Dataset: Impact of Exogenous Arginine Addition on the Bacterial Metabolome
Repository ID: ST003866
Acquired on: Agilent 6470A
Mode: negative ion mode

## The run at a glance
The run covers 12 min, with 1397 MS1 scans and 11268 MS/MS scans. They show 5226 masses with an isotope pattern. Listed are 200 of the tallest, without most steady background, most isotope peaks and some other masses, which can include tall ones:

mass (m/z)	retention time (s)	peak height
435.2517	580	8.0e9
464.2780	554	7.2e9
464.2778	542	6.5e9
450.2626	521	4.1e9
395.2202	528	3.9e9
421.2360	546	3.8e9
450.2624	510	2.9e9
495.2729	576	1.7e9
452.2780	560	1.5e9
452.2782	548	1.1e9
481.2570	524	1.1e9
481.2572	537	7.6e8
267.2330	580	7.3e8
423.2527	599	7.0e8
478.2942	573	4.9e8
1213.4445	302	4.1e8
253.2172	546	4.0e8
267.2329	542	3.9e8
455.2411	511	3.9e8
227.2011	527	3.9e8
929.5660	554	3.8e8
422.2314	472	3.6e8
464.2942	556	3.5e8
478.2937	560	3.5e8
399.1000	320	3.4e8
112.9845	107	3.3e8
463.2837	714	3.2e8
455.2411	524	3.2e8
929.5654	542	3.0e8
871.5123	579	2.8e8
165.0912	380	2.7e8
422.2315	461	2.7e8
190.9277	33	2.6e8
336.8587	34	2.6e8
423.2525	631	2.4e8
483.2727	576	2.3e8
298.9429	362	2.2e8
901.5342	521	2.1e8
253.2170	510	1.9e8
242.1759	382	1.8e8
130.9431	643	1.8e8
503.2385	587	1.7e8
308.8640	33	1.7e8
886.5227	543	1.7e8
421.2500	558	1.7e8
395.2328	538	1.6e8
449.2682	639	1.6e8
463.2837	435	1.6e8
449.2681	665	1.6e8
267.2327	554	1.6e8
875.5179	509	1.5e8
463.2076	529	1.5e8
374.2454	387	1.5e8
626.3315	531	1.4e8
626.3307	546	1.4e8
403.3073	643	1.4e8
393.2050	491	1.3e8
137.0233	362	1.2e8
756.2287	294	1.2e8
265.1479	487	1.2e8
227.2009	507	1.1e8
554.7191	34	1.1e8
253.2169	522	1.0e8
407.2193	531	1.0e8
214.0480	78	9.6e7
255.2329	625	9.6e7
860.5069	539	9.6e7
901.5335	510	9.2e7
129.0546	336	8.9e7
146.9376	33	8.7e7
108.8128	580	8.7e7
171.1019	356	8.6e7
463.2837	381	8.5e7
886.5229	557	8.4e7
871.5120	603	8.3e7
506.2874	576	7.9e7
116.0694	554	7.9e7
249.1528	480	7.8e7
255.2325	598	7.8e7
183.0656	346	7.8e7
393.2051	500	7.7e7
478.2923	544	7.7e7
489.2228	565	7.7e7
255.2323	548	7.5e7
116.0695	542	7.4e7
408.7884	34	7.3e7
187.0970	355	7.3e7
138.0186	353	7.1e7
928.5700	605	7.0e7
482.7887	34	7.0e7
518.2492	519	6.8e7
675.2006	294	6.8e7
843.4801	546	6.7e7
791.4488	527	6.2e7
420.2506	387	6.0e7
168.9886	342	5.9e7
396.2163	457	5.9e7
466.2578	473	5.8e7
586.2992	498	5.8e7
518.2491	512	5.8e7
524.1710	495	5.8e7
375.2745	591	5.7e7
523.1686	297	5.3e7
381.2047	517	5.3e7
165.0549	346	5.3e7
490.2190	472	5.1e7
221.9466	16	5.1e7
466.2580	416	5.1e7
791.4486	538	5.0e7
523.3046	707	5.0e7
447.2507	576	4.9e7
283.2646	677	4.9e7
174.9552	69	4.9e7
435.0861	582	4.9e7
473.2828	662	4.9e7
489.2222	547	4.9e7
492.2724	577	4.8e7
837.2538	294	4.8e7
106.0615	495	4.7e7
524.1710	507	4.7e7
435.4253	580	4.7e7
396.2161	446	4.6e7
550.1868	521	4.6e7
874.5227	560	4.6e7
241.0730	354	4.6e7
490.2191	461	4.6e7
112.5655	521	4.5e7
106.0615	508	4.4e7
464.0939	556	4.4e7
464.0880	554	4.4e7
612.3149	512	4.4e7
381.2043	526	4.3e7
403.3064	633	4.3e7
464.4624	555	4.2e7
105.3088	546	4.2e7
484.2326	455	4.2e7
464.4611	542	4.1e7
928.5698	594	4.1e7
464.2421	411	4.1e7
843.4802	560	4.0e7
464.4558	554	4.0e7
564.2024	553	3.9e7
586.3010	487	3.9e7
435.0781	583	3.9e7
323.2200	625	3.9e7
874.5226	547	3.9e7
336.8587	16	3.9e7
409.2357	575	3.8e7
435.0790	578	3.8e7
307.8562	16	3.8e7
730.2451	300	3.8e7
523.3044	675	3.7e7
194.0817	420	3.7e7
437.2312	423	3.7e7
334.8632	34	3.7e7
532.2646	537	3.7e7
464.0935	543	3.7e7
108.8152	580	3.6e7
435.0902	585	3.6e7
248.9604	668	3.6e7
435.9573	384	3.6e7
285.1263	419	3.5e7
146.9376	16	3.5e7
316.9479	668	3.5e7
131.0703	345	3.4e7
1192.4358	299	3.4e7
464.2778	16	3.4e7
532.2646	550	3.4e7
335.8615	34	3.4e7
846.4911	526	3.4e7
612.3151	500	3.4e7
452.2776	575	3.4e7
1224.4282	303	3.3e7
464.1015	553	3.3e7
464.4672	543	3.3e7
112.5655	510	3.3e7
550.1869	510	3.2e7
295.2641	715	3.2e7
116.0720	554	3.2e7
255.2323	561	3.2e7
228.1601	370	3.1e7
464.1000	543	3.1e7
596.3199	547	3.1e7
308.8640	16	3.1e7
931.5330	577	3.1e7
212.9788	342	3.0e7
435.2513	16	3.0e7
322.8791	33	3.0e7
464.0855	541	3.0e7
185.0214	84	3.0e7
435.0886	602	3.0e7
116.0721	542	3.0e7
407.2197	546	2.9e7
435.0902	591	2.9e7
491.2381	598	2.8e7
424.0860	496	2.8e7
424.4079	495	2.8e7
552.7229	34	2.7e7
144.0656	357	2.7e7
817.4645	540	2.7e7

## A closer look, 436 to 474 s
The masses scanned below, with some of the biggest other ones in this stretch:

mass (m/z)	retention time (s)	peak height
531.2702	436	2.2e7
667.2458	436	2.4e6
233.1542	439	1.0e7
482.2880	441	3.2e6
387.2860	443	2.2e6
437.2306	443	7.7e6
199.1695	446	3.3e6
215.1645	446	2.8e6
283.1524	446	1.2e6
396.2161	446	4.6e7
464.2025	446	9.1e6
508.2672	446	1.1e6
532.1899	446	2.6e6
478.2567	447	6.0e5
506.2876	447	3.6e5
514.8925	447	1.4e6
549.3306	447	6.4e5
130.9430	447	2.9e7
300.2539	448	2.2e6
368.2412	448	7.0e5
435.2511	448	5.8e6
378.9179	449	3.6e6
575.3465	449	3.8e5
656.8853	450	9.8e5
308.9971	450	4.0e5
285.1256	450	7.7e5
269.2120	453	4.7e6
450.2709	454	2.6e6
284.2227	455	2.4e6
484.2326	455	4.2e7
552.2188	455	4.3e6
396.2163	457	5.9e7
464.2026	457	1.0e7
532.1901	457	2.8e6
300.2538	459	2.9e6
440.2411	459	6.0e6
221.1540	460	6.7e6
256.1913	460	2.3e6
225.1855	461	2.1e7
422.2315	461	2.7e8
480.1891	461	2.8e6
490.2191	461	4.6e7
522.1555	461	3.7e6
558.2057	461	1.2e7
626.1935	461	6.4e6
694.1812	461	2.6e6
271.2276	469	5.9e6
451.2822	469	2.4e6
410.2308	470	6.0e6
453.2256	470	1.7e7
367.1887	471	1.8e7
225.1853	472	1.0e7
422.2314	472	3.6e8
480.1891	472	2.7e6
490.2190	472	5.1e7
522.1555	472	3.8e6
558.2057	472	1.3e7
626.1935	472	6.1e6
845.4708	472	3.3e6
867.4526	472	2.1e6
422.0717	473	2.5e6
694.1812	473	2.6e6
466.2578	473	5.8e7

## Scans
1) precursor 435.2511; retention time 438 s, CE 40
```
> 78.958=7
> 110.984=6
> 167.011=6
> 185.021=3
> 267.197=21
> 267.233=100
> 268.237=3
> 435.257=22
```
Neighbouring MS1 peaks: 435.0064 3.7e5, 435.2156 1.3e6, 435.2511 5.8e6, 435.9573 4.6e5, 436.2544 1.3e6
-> [M-H]- of LPA 18:1, C21H41O7P. (p = 0.93)

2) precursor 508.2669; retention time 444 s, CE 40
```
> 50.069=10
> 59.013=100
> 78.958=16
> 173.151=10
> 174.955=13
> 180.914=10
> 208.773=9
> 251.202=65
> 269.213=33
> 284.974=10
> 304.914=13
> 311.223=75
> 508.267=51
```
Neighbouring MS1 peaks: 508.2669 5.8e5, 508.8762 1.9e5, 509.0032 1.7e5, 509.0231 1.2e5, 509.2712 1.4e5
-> Assigned ions: 311.223 C18H31O4-, 251.202 C16H27O2-, 59.013 C2H3O2-. C23H43NO9P-; most likely C23H44NO9P as [M-H]-. No structure assigned. (p = 0.85) Likely class: Glycerophospholipids.

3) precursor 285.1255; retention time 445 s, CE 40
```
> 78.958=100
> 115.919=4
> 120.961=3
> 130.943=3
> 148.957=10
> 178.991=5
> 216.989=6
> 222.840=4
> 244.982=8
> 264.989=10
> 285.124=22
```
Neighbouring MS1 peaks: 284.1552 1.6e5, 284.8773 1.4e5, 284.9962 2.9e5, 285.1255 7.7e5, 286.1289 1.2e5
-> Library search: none. Tentative formulas, best first: C14H22O4P- 0.27.

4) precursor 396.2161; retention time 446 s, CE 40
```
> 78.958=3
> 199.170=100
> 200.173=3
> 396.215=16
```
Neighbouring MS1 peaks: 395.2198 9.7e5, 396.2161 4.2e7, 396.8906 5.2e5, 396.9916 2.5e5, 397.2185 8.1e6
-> [M-H]- of LPE 12:0, C17H36NO7P (rule-based lipid annotation).

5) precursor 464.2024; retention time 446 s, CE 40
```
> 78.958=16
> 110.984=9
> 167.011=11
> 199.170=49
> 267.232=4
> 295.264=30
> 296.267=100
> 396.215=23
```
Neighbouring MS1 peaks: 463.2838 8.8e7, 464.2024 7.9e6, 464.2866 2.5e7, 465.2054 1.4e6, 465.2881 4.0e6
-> Appears at about the same time as scan 4, and together they fit one molecule, C17H36NO7P, as [M-H]- there and [M-H+HCOONa]- here. The ion is then C18H36NNaO9P-.

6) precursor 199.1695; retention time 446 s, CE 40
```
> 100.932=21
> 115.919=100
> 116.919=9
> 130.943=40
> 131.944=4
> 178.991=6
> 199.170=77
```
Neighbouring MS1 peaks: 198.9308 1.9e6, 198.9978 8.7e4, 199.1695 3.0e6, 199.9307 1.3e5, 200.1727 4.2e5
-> Appears at about the same time as scan 4, which has this ion among its fragments, so it may be a piece formed before the scan. From this scan alone: Best ion formula, uncertain: C12H23O2-. Possibly formed in the source. Some main peaks are unassigned, so the spectrum may be mixed.

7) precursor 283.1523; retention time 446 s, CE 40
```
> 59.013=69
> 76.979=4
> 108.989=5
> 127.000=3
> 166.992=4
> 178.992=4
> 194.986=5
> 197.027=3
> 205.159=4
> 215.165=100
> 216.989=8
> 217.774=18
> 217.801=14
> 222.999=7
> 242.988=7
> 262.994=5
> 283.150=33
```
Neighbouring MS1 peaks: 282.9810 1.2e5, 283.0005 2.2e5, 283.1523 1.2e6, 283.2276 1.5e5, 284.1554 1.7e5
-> [M-H+HCOONa]- of C12H24O3; a weak lead is 3-hydroxylauric acid, CCCCCCCCCC(O)CC(=O)O or something close to it. This ion alone may not settle the call. (p = 0.63)

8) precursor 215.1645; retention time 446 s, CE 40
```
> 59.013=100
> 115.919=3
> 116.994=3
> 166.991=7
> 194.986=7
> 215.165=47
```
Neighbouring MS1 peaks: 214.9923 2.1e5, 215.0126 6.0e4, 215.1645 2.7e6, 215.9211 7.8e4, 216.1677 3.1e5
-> Comes out with scan 7, and the two masses fit one molecule, C12H24O3, as [M-H+HCOONa]- there and [M-H]- here. Likely 3-hydroxylauric acid, CCCCCCCCCC(O)CC(=O)O or a close isomer (C12H24O3, [M-H]-). (p = 0.73)

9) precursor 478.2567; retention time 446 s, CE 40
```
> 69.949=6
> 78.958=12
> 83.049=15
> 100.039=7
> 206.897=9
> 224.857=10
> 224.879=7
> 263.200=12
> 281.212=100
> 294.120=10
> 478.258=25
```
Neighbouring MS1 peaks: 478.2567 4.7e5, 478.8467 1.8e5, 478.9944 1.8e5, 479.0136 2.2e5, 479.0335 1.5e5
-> Fragment formulas: 281.212 C17H29O3-, 83.049 C5H7O-, 78.958 O3P-. Likely the lipid PE 17:1 (C22H42NO8P, [M-H]-). (p = 0.84)

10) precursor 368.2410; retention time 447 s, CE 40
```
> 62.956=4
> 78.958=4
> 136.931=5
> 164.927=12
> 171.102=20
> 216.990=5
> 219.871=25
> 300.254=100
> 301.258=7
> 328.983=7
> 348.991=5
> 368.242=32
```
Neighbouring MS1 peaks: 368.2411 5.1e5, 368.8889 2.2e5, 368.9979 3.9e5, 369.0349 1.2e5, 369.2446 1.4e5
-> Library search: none. Tentative formulas, best first: C20H34NO5- 0.15.

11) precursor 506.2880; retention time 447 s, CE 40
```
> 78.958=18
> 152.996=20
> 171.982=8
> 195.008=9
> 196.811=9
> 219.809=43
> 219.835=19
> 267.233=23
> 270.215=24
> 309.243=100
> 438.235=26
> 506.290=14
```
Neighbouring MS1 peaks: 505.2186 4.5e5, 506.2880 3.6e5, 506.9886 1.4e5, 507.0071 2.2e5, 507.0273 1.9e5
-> C24H45NO8P-; most likely C24H46NO8P as [M-H]-. No structure assigned. (p = 0.71) The spectrum may be mixed.
Candidates for C24H46NO8P [M-H]-, with the chance of each: CCCCCCCC=CCCCCCCCC(=O)OCC(O)COP(=O)(O)OCCNC(C)=O, p=0.22; CCCCCCCC=CCCCCCCCC(=O)NCCOP(=O)(O)OCC(O)COC(C)=O, p=0.06; CCCC=CCCCCCCCC(=O)NCCOP(=O)(O)OCC(O)COC(=O)CCCCC, p=0.05; other, p=0.67

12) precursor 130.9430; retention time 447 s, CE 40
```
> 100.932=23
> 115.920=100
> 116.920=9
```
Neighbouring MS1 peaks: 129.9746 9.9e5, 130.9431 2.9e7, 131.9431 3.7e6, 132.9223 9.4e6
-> Likely inorganic or metal-containing ion. (p = 0.80)

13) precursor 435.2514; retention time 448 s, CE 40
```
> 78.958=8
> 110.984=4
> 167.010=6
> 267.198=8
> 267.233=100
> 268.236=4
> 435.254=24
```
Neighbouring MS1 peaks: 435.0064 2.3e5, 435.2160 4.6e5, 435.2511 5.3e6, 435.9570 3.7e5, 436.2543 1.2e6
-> Peaks explained: 267.233 C17H31O2-, 167.010 C4H8O5P-, 110.984 CH4O4P-, 78.958 O3P-. [M-H]- of LPA 18:1, C21H41O7P. (p = 0.94)

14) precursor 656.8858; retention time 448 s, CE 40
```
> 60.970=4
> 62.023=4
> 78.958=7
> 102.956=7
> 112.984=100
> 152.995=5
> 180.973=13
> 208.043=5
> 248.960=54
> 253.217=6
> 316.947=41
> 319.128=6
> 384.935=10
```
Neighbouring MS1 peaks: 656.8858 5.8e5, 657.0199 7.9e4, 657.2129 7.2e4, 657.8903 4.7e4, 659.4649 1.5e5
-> Likely inorganic or metal-containing ion. (p = 0.80)

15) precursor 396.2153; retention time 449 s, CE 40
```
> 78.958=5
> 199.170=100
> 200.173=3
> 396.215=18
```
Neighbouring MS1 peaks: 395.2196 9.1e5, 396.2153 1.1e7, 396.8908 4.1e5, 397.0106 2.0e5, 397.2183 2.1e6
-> Level 3: LPE 12:0 | C17H36NO7P | [M-H]-.

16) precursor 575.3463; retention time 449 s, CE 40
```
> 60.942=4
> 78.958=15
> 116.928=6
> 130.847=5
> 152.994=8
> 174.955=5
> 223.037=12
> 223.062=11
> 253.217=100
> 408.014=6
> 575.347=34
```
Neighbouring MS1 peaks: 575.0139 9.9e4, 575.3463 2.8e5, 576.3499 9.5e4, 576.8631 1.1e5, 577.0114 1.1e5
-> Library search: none. Tentative formulas, best first: C28H52N2O8P- 0.12.

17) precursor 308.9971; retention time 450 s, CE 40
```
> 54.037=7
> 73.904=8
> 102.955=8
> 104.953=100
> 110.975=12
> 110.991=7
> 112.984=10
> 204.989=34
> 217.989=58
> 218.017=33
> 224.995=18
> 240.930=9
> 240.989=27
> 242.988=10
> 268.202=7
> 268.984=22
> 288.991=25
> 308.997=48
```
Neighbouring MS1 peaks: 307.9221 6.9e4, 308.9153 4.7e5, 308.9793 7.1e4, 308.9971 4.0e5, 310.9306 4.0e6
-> Best ion formula, uncertain: C12H3F6O3-. The spectrum may be mixed.

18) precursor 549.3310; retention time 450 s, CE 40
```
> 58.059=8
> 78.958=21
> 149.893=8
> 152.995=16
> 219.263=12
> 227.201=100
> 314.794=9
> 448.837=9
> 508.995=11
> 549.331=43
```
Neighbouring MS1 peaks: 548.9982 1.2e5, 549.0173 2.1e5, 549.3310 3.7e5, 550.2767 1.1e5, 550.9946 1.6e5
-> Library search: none. Tentative formulas, best first: C31H50O6P- 0.20. The spectrum may be mixed.

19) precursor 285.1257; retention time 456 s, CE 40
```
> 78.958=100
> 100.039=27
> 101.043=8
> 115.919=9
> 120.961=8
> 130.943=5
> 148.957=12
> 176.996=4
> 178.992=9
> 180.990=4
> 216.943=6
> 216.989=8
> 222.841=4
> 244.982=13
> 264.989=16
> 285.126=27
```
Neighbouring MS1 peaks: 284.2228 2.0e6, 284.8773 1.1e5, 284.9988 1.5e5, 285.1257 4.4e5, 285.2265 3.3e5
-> Best ion formula, uncertain: C14H22O4P-. (p = 0.54) The spectrum may be mixed.
Candidates for C14H23O4P [M-H]-, with the chance of each: (4-octylphenyl) dihydrogen phosphate, CCCCCCCCc1ccc(OP(=O)(O)O)cc1, p=0.07; (2,4-ditert-butylphenyl) dihydrogen phosphate, CC(C)(C)c1ccc(OP(=O)(O)O)c(C(C)(C)C)c1, p=0.06; (3,5-ditert-butylphenyl) dihydrogen phosphate, CC(C)(C)c1cc(OP(=O)(O)O)cc(C(C)(C)C)c1, p=0.03; other, p=0.84

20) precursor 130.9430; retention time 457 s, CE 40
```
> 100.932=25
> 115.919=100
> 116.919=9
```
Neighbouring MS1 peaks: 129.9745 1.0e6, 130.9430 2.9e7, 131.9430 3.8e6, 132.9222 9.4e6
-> Likely inorganic or metal-containing ion. (p = 0.80)

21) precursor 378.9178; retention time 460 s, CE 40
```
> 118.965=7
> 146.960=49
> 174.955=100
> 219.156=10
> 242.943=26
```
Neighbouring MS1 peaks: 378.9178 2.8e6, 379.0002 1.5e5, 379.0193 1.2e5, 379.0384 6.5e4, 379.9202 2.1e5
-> Likely inorganic or metal-containing ion. (p = 0.80)

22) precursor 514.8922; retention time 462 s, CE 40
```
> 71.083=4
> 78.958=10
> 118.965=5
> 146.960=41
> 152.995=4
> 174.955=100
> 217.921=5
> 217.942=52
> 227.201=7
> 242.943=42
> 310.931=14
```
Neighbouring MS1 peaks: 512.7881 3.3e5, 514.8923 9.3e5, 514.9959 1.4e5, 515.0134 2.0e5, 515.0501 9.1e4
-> Likely inorganic or metal-containing ion. A better scan would help confirm this. (p = 0.78)

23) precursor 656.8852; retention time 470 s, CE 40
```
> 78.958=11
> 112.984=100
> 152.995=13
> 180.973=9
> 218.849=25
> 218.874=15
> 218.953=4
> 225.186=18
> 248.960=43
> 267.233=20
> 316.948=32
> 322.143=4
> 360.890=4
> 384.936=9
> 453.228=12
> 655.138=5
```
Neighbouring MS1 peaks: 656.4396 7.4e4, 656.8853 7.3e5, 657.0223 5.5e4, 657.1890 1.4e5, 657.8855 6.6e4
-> Likely inorganic or metal-containing ion. (p = 0.80)

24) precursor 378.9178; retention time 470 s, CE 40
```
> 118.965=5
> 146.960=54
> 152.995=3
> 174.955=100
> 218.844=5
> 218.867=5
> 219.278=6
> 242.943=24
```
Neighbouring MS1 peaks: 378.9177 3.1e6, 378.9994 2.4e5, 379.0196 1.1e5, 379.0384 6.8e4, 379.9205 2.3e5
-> Likely inorganic or metal-containing ion. (p = 0.80)

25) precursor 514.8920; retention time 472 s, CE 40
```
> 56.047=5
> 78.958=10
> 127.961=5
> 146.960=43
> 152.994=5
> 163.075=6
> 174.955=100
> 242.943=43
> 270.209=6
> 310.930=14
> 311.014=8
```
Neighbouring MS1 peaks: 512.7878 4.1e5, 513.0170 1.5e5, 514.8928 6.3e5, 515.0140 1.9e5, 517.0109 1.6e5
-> Likely inorganic or metal-containing ion. A better scan would help confirm this. (p = 0.78)

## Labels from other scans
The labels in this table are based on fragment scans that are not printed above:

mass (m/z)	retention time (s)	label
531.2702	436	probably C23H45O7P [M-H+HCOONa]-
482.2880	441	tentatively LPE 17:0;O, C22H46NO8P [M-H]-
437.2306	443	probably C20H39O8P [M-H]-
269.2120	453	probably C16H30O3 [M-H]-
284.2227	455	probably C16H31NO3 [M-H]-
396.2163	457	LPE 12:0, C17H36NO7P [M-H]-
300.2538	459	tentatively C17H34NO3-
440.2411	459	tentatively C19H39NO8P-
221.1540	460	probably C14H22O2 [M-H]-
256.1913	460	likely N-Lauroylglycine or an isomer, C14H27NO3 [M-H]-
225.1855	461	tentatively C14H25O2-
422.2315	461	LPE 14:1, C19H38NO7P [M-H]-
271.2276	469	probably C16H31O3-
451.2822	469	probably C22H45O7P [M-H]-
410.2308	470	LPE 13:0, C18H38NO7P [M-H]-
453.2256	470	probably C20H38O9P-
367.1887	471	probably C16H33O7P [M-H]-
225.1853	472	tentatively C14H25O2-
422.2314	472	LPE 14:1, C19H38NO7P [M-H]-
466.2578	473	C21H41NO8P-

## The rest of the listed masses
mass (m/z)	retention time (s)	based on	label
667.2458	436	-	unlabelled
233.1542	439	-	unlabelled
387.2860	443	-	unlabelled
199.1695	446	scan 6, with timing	C12H23O2-, probably an in-source fragment of the molecule that gives 396.2161 (LPE 12:0)
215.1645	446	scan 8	likely 3-hydroxylauric acid or an isomer, C12H24O3 [M-H]-
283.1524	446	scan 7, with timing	probably [M-H+HCOONa]- of the molecule that gives 215.1645 (likely 3-hydroxylauric acid or an isomer)
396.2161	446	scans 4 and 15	LPE 12:0, C17H36NO7P [M-H]-
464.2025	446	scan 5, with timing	probably [M-H+HCOONa]- of the molecule that gives 396.2161 (LPE 12:0)
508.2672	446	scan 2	probably C23H44NO9P [M-H]-
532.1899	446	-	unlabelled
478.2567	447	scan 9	likely PE 17:1, C22H42NO8P [M-H]-
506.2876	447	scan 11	probably C24H46NO8P [M-H]- (the spectrum may be mixed)
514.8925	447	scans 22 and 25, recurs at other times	probably an inorganic or metal-containing ion (perhaps background, or a peak's tail)
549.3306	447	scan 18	unlabelled
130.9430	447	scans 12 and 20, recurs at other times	probably an inorganic or metal-containing ion (perhaps background, or a peak's tail)
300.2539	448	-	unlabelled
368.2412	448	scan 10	unlabelled
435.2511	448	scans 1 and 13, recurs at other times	LPA 18:1, C21H41O7P [M-H]- (perhaps background, or a peak's tail)
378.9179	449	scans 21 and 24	probably an inorganic or metal-containing ion
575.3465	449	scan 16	unlabelled
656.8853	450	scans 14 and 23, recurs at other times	probably an inorganic or metal-containing ion (perhaps background, or a peak's tail)
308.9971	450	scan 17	tentatively C12H3F6O3- (the spectrum may be mixed)
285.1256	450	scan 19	tentatively C14H22O4P- (the spectrum may be mixed)
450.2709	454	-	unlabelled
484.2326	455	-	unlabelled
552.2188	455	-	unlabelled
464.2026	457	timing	probably [M-H+HCOONa]- of the molecule that gives 396.2163 (LPE 12:0)
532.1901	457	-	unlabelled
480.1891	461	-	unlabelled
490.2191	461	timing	probably [M-H+HCOONa]- of the molecule that gives 422.2315 (LPE 14:1)
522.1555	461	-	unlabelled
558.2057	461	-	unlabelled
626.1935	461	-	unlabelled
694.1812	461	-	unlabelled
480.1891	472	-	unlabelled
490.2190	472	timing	probably [M-H+HCOONa]- of the molecule that gives 422.2314 (LPE 14:1)
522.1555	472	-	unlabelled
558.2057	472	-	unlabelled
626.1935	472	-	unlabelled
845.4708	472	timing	probably [2M-H]- of the molecule that gives 422.2314 (LPE 14:1)
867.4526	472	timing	probably [2M+Na-2H]- of the molecule that gives 422.2314 (LPE 14:1)
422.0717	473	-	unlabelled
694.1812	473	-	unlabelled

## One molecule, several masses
- At 446 s, 3 masses probably come from one molecule, LPE 12:0 (C17H36NO7P): 396.2161 [M-H]-, 464.2025 [M-H+HCOONa]- and 199.1695 fragment.
- At 446 s, 2 masses probably come from one molecule, likely 3-hydroxylauric acid or an isomer (C12H24O3): 215.1645 [M-H]- and 283.1524 [M-H+HCOONa]-.
- At 457 s, 2 masses probably come from one molecule, LPE 12:0 (C17H36NO7P): 396.2163 [M-H]- and 464.2026 [M-H+HCOONa]-.
- At 461 s, 2 masses probably come from one molecule, LPE 14:1 (C19H38NO7P): 422.2315 [M-H]- and 490.2191 [M-H+HCOONa]-.
- At 472 s, 4 masses probably come from one molecule, LPE 14:1 (C19H38NO7P): 422.2314 [M-H]-, 490.2190 [M-H+HCOONa]-, 845.4708 [2M-H]- and 867.4526 [2M+Na-2H]-.